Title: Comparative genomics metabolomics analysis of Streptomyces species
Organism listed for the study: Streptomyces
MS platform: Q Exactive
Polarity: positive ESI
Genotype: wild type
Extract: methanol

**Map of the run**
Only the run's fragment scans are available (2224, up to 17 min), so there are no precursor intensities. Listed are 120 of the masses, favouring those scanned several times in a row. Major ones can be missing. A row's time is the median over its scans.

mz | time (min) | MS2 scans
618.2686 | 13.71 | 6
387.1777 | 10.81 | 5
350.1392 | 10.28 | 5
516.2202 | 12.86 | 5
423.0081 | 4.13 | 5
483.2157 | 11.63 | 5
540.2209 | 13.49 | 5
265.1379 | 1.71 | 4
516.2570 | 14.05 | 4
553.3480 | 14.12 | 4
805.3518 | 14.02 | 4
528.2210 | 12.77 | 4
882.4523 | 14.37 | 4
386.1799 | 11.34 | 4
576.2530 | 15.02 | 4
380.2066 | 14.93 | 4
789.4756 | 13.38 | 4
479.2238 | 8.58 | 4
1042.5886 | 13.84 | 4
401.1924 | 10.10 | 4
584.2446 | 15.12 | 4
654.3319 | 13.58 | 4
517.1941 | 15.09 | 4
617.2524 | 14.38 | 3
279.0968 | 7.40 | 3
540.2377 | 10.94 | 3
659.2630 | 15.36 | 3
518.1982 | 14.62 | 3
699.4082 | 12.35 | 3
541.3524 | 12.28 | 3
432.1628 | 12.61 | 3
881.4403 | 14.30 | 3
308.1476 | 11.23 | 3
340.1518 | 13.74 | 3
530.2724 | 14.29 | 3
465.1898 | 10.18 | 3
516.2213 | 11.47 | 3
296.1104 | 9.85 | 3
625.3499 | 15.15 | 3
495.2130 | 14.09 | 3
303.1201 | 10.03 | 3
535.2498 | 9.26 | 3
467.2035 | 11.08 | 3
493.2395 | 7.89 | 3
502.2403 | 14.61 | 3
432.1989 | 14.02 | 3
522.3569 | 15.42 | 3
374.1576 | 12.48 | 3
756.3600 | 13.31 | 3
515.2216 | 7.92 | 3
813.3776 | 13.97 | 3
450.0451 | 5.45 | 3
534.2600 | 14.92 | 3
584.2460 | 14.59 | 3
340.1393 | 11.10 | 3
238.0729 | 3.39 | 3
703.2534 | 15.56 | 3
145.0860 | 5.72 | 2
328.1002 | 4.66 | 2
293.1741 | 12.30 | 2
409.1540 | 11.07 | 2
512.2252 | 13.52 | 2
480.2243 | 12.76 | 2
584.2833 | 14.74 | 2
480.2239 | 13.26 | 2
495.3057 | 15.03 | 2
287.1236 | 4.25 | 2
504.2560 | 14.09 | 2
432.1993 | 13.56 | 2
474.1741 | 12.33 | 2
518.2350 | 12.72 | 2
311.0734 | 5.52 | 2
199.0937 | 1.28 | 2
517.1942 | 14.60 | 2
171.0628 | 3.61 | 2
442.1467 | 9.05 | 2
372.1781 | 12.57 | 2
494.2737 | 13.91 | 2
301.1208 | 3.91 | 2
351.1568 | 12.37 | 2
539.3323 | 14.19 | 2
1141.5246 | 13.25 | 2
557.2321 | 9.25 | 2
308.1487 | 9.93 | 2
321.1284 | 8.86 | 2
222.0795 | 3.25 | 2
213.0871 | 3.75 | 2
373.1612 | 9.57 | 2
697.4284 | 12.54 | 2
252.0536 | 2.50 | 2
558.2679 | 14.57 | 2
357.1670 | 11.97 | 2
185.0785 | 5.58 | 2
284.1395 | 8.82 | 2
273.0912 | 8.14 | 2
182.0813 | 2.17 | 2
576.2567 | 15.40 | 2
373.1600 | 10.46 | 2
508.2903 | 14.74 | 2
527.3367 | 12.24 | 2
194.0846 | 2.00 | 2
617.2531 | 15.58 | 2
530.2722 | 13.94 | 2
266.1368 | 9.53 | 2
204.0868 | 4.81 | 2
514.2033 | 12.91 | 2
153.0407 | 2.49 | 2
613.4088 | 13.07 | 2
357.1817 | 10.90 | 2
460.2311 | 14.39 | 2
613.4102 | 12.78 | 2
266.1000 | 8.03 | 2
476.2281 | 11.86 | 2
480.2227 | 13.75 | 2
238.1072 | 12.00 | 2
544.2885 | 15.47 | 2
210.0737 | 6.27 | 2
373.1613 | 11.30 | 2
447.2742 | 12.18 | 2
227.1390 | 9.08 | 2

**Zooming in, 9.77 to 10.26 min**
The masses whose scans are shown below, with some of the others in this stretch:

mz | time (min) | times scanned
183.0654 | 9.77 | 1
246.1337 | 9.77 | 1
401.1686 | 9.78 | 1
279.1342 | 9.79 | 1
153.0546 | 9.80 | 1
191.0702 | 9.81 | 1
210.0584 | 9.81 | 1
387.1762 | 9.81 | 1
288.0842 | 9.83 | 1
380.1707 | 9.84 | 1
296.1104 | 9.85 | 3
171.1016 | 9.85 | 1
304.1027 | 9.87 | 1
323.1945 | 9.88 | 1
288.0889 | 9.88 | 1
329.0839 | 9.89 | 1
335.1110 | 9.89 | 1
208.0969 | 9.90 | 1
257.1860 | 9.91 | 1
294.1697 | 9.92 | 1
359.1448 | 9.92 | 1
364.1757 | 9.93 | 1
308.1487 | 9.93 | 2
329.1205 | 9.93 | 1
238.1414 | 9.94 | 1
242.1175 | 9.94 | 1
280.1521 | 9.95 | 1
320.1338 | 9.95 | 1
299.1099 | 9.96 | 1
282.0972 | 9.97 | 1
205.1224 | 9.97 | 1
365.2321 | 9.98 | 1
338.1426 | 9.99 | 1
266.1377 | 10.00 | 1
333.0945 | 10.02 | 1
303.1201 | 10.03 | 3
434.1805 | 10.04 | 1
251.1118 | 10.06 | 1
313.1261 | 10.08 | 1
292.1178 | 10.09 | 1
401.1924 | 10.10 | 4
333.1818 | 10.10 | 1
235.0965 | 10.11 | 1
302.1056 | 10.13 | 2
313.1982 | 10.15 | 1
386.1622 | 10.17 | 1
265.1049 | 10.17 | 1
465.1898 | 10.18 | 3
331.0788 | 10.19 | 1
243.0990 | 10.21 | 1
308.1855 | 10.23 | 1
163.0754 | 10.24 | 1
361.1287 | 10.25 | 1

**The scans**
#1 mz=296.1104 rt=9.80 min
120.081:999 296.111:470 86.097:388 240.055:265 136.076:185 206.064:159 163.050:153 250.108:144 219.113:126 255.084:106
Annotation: By mass alone: 136.076 C8H10NO+, 120.081 C8H10N+, 86.097 C5H12N+. Commonly read as 136.076 (tyrosine immonium), 120.081 (phenylalanine immonium), 86.097 (leucine or isoleucine immonium), though other structures fit. Candidate ion formulas, none certain: C18H18NOS+ 0.48. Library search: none.

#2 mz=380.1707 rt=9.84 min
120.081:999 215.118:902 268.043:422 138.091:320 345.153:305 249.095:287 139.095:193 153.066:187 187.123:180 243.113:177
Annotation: Likely formula C19H25NO7 ([M+H]+, ion C19H26NO7+).

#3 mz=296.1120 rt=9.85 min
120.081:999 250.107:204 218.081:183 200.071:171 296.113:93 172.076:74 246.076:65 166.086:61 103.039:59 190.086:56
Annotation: Precursor loses CH2O2 to 250.107, C6H8O6 to 120.081. Candidate ion formulas, none certain: C14H18NO6+ 0.67. The first would be C14H17NO6 as [M+H]+. If C14H18NO6+: fragments: 250.107 C13H16NO4+, 246.076 C13H12NO4+, 218.081 C12H12NO3+, 200.071 C12H10NO2+, 190.086 C11H12NO2+, 172.076 C11H10NO+, 166.086 C9H12NO2+, 120.081 C8H10N+, 103.039 C4H7O3+. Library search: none. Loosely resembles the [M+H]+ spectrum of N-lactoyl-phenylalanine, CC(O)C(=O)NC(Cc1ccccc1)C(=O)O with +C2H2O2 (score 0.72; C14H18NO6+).

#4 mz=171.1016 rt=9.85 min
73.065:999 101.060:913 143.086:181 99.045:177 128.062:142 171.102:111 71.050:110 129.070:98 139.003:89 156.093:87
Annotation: Composition C9H15O3+; not identified further.
Peaks:
  171.102: precursor
  101.060: C5H9O2+
  99.045: C5H7O2+
  73.065: C4H9O+
  71.050: C4H7O+

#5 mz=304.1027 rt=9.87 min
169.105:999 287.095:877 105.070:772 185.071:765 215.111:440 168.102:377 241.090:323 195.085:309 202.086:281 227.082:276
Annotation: No confident formula. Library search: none.

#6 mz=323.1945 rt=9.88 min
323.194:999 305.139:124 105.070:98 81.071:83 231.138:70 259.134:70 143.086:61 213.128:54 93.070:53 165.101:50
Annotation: By mass alone: 105.070 C8H9+, 93.070 C7H9+, 81.071 C6H9+. No confident formula. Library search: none.

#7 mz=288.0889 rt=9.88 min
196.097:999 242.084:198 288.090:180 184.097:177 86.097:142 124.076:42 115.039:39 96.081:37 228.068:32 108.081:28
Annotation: Precursor loses CH2O2 to 242.084. By mass alone: 86.097 C5H12N+. No confident formula. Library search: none.

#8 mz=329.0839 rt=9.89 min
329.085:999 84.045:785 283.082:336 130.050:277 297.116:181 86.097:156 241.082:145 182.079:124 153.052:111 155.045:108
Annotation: Precursor loses C6H8O6 to 153.052. By mass alone: 155.045 C6H7N2O3+, 130.050 C5H8NO3+, 86.097 C5H12N+, 84.045 C4H6NO+. Commonly read as 86.097 (leucine or isoleucine immonium), 84.045 (glutamate or glutamine fragment), though other structures fit. No confident formula. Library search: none.

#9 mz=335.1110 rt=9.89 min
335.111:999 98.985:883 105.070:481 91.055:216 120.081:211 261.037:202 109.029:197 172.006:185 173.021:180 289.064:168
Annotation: By mass alone: 120.081 C8H10N+, 109.029 C6H5O2+, 105.070 C8H9+, 91.055 C7H7+. Commonly read as 120.081 (phenylalanine immonium), 91.055 (benzyl or tropylium), though other structures fit. No confident formula. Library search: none.

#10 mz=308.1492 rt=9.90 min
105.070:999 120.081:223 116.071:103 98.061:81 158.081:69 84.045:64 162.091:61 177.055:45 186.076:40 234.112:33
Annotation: Likely formula C16H21NO5 ([M+H]+, ion C16H22NO5+). Class: Carboxylic acids and derivatives. A better scan would help confirm this.
Peaks:
  186.076: C8H12NO4+
  177.055: C10H9O3+
  162.091: C10H12NO+
  158.081: C7H12NO3+
  120.081: C8H10N+
  116.071: C5H10NO2+
  105.070: C8H9+
  98.061: C5H8NO+
  84.045: C4H6NO+
Chance of each structure for C16H21NO5 [M+H]+:
  COC(=O)CCCC(=O)NC(Cc1ccccc1)C(=O)OC (in silico) (0.11)
  COC(=O)C(Cc1ccccc1)NC(=O)CCCCC(=O)O (0.03)
  not listed (0.86)

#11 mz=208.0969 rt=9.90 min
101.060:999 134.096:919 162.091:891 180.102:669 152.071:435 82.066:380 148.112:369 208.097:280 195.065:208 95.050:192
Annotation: Composition C11H14NO3+; not identified further.
Peaks:
  208.097: precursor
  180.102: C10H14NO2+
  162.091: C10H12NO+
  152.071: C8H10NO2+
  134.096: C9H12N+
  101.060: C5H9O2+
  95.050: C6H7O+
  82.066: C5H8N+

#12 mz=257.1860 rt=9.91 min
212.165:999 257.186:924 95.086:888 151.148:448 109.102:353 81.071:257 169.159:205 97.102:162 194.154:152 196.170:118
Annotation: Likely formula C13H24N2O3 ([M+H]+, ion C13H25N2O3+). Class: Carboxylic acids and derivatives.
Peaks:
  257.186: precursor
  212.165: C12H22NO2+
  196.170: C12H22NO+
  194.154: C12H20NO+
  169.159: C11H21O+
  151.148: C11H19+
  109.102: C8H13+
  97.102: C7H13+
  95.086: C7H11+
  81.071: C6H9+

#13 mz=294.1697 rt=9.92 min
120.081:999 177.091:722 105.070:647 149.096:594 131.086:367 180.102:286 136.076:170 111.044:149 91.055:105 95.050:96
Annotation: Composition C16H24NO4+; not identified further.
Peaks:
  180.102: C10H14NO2+
  177.091: C11H13O2+
  149.096: C10H13O+
  136.076: C8H10NO+
  131.086: C10H11+
  120.081: C8H10N+
  111.044: C6H7O2+
  105.070: C8H9+
  95.050: C6H7O+
  91.055: C7H7+

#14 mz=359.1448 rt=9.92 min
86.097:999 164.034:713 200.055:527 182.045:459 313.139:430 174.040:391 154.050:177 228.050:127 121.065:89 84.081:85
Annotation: Likely formula C15H22N2O8 ([M+H]+, ion C15H23N2O8+).
Peaks:
  313.139: C14H21N2O6+
  228.050: C9H10NO6+
  200.055: C8H10NO5+
  182.045: C8H8NO4+
  174.040: C6H8NO5+
  164.034: C8H6NO3+
  154.050: C7H8NO3+
  121.065: C8H9O+
  86.097: C5H12N+
  84.081: C5H10N+

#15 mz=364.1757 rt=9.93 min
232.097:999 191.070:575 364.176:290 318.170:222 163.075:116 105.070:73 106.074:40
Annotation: Composition C19H26NO6+; not identified further.
Peaks:
  364.176: precursor
  318.170: C18H24NO4+
  232.097: C13H14NO3+
  191.070: C11H11O3+
  163.075: C10H11O2+
  105.070: C8H9+
Chance of each structure for C19H25NO6 [M+H]+:
  CC=CC=CC=CC(O)=C1C(=O)C(CC(O)(C(=O)O)C(C)C)N(C)C1=O (in silico) (0.12)
  not listed (0.88)

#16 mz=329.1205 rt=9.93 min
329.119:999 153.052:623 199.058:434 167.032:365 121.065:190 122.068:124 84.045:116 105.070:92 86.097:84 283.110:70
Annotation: By mass alone: 121.065 C8H9O+, 105.070 C8H9+, 86.097 C5H12N+, 84.045 C4H6NO+. Commonly read as 84.045 (glutamate or glutamine fragment), though other structures fit. No confident formula. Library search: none.

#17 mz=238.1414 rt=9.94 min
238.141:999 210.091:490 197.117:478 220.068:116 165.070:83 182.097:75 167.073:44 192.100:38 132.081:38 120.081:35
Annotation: Best ion formula, uncertain: C11H21NNaO3+. This ion alone may not settle the call.

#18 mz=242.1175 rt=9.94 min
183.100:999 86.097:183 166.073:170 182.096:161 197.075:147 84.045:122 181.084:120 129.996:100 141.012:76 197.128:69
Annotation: Composition C15H16NO2+; not identified further. A better scan would help confirm this. Much of the strong signal is not assigned to this ion.

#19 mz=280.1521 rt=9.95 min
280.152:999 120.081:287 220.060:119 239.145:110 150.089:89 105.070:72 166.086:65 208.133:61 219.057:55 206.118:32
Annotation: No confident formula. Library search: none.

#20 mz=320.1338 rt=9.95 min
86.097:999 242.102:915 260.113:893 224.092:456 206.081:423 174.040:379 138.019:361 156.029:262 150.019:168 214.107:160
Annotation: Composition C13H22NO8+; not identified further.
Peaks:
  260.113: C11H18NO6+
  242.102: C11H16NO5+
  224.092: C11H14NO4+
  214.107: C10H16NO4+
  206.081: C11H12NO3+
  174.040: C6H8NO5+
  156.029: C6H6NO4+
  150.019: C7H4NO3+
  138.019: C6H4NO3+
  86.097: C5H12N+

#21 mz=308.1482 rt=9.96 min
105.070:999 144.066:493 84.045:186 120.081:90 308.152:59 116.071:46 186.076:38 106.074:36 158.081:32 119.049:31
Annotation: By mass alone: 144.066 C6H10NO3+, 120.081 C8H10N+, 105.070 C8H9+, 84.045 C4H6NO+. Commonly read as 84.045 (glutamate or glutamine fragment), though other structures fit. No confident formula. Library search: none.

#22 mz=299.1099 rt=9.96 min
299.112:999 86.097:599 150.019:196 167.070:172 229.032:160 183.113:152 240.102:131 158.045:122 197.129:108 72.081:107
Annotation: By mass alone: 86.097 C5H12N+, 72.081 C4H10N+. Commonly read as 86.097 (leucine or isoleucine immonium), though other structures fit. No confident formula. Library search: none.

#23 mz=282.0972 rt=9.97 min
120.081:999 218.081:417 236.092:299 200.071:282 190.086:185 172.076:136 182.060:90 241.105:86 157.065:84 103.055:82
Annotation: Likely formula C13H15NO6 ([M+H]+, ion C13H16NO6+). Class: Carboxylic acids and derivatives.
Peaks:
  236.092: C12H14NO4+
  218.081: C12H12NO3+
  200.071: C12H10NO2+
  190.086: C11H12NO2+
  182.060: C12H8NO+
  172.076: C11H10NO+
  157.065: C11H9O+
  120.081: C8H10N+
  103.055: C8H7+
Chance of each structure for C13H15NO6 [M+H]+:
  O=C(O)CC(O)C(=O)NC(Cc1ccccc1)C(=O)O (in silico) (0.15)
  O=C(CC(O)C(=O)O)NC(Cc1ccccc1)C(=O)O (in silico) (0.07)
  not listed (0.78)

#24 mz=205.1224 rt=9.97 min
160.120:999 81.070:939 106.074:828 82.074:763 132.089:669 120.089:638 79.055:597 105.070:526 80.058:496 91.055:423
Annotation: Best ion formula, uncertain: C13H17O2+. Much of the strong signal is not assigned to this ion.

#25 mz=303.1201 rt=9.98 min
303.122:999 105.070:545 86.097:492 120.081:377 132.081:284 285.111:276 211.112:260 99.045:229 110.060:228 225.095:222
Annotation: Precursor loses H2O to 285.111. By mass alone: 132.081 C9H10N+, 120.081 C8H10N+, 110.060 C6H8NO+, 105.070 C8H9+, 99.045 C5H7O2+, 86.097 C5H12N+. Commonly read as 120.081 (phenylalanine immonium), 86.097 (leucine or isoleucine immonium), though other structures fit. No confident formula. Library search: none.

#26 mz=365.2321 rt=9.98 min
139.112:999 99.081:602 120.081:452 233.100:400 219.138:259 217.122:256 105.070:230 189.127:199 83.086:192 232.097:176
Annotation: By mass alone: 139.112 C9H15O+, 120.081 C8H10N+, 105.070 C8H9+, 99.081 C6H11O+, 83.086 C6H11+. Commonly read as 120.081 (phenylalanine immonium), though other structures fit. No confident formula. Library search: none.

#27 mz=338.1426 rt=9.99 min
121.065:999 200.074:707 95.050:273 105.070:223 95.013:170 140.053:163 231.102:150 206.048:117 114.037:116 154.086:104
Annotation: Best ion formula, uncertain: C17H24NO4S+.
Peaks:
  231.102: C14H15O3+
  206.048: C7H12NO4S+
  200.074: C9H14NO2S+
  154.086: C8H12NO2+
  140.053: C7H10NS+
  121.065: C8H9O+
  114.037: C5H8NS+
  105.070: C8H9+
  95.050: C6H7O+
  95.013: C5H3O2+

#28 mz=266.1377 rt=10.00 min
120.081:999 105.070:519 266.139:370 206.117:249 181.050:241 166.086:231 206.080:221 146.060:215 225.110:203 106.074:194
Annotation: Best ion formula, uncertain: C14H20NO4+. The call may need more than this one scan.
Peaks:
  266.139: precursor
  206.117: C12H16NO2+
  181.050: C9H9O4+
  166.086: C9H12NO2+
  146.060: C9H8NO+
  120.081: C8H10N+
  105.070: C8H9+

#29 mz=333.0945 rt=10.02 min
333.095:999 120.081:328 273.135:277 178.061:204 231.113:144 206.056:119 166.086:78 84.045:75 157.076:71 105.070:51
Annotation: By mass alone: 157.076 C10H9N2+, 120.081 C8H10N+, 105.070 C8H9+, 84.045 C4H6NO+. Commonly read as 120.081 (phenylalanine immonium), 84.045 (glutamate or glutamine fragment), though other structures fit. No confident formula. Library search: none.

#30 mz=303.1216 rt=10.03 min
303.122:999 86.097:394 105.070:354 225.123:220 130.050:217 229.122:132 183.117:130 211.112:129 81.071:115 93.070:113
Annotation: Precursor loses C2H2O3 to 229.122. Candidate ion formulas, none certain: C11H20N4O4P+ 0.83. The first would be C11H19N4O4P as [M+H]+. If C11H20N4O4P+: assigned ions: 105.070 C8H9+, 93.070 C7H9+, 86.097 C5H12N+, 81.071 C6H9+. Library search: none.

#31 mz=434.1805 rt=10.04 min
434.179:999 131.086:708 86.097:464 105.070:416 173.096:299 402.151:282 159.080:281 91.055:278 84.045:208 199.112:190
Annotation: Best ion formula, uncertain: C22H28NO8+.
Peaks:
  434.179: precursor
  199.112: C14H15O+
  173.096: C12H13O+
  159.080: C11H11O+
  131.086: C10H11+
  105.070: C8H9+
  91.055: C7H7+
  86.097: C5H12N+
  84.045: C4H6NO+

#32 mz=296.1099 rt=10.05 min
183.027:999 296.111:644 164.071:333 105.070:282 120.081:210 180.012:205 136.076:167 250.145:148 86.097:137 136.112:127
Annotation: By mass alone: 136.112 C9H14N+, 136.076 C8H10NO+, 120.081 C8H10N+, 105.070 C8H9+, 86.097 C5H12N+. Commonly read as 136.076 (tyrosine immonium), 120.081 (phenylalanine immonium), though other structures fit. No confident formula. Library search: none.

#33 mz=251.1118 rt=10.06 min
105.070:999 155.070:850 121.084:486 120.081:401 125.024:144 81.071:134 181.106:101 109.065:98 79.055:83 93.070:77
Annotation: By mass alone: 109.065 C7H9O+, 105.070 C8H9+, 93.070 C7H9+, 81.071 C6H9+, 79.055 C6H7+. No confident formula. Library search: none.

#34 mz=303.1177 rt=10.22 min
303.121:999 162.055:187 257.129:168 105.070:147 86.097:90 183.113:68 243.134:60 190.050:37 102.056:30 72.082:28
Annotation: By mass alone: 105.070 C8H9+, 102.056 C4H8NO2+, 86.097 C5H12N+. Commonly read as 86.097 (leucine or isoleucine immonium), though other structures fit. No confident formula. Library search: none.

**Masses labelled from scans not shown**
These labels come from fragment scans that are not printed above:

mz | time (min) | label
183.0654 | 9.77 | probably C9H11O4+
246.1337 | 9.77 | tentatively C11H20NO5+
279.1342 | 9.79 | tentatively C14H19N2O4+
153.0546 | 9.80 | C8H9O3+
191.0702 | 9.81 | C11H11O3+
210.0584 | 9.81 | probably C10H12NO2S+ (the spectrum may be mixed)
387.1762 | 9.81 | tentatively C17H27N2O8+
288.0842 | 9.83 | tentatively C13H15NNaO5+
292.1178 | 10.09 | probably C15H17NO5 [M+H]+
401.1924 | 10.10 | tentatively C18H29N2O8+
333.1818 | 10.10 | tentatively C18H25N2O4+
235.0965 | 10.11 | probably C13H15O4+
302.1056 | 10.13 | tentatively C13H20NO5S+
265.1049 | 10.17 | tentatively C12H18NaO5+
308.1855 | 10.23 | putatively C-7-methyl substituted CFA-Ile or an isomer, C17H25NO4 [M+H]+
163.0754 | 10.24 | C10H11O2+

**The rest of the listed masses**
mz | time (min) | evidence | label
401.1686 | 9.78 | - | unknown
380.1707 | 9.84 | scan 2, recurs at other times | probably C19H25NO7 [M+H]+ (perhaps background, or a peak's tail)
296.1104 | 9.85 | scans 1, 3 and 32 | unknown
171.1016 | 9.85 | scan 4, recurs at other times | C9H15O3+ (perhaps background, or a peak's tail)
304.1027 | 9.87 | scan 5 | unknown
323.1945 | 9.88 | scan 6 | unknown
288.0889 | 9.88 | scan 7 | unknown
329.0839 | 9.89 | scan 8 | unknown
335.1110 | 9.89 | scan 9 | unknown
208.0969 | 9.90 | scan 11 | C11H14NO3+
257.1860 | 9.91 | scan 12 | probably C13H24N2O3 [M+H]+
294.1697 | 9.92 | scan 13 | C16H24NO4+
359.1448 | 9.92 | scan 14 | probably C15H22N2O8 [M+H]+
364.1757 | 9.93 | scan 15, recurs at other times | C19H26NO6+ (perhaps background, or a peak's tail)
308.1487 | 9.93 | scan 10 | probably C16H21NO5 [M+H]+
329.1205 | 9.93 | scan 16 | unknown
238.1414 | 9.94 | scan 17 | tentatively C11H21NNaO3+
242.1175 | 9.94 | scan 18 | probably C15H16NO2+ (the spectrum may be mixed)
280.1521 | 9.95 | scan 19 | unknown
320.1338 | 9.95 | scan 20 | C13H22NO8+
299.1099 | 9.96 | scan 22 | unknown
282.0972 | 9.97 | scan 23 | probably C13H15NO6 [M+H]+
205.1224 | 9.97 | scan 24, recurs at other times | tentatively C13H17O2+ (the spectrum may be mixed) (perhaps background, or a peak's tail)
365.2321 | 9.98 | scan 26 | unknown
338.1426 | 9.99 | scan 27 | tentatively C17H24NO4S+
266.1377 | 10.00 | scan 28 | tentatively C14H20NO4+
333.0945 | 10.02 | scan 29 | unknown
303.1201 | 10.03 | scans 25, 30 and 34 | unknown
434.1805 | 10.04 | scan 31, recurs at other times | tentatively C22H28NO8+ (perhaps background, or a peak's tail)
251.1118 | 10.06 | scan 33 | unknown
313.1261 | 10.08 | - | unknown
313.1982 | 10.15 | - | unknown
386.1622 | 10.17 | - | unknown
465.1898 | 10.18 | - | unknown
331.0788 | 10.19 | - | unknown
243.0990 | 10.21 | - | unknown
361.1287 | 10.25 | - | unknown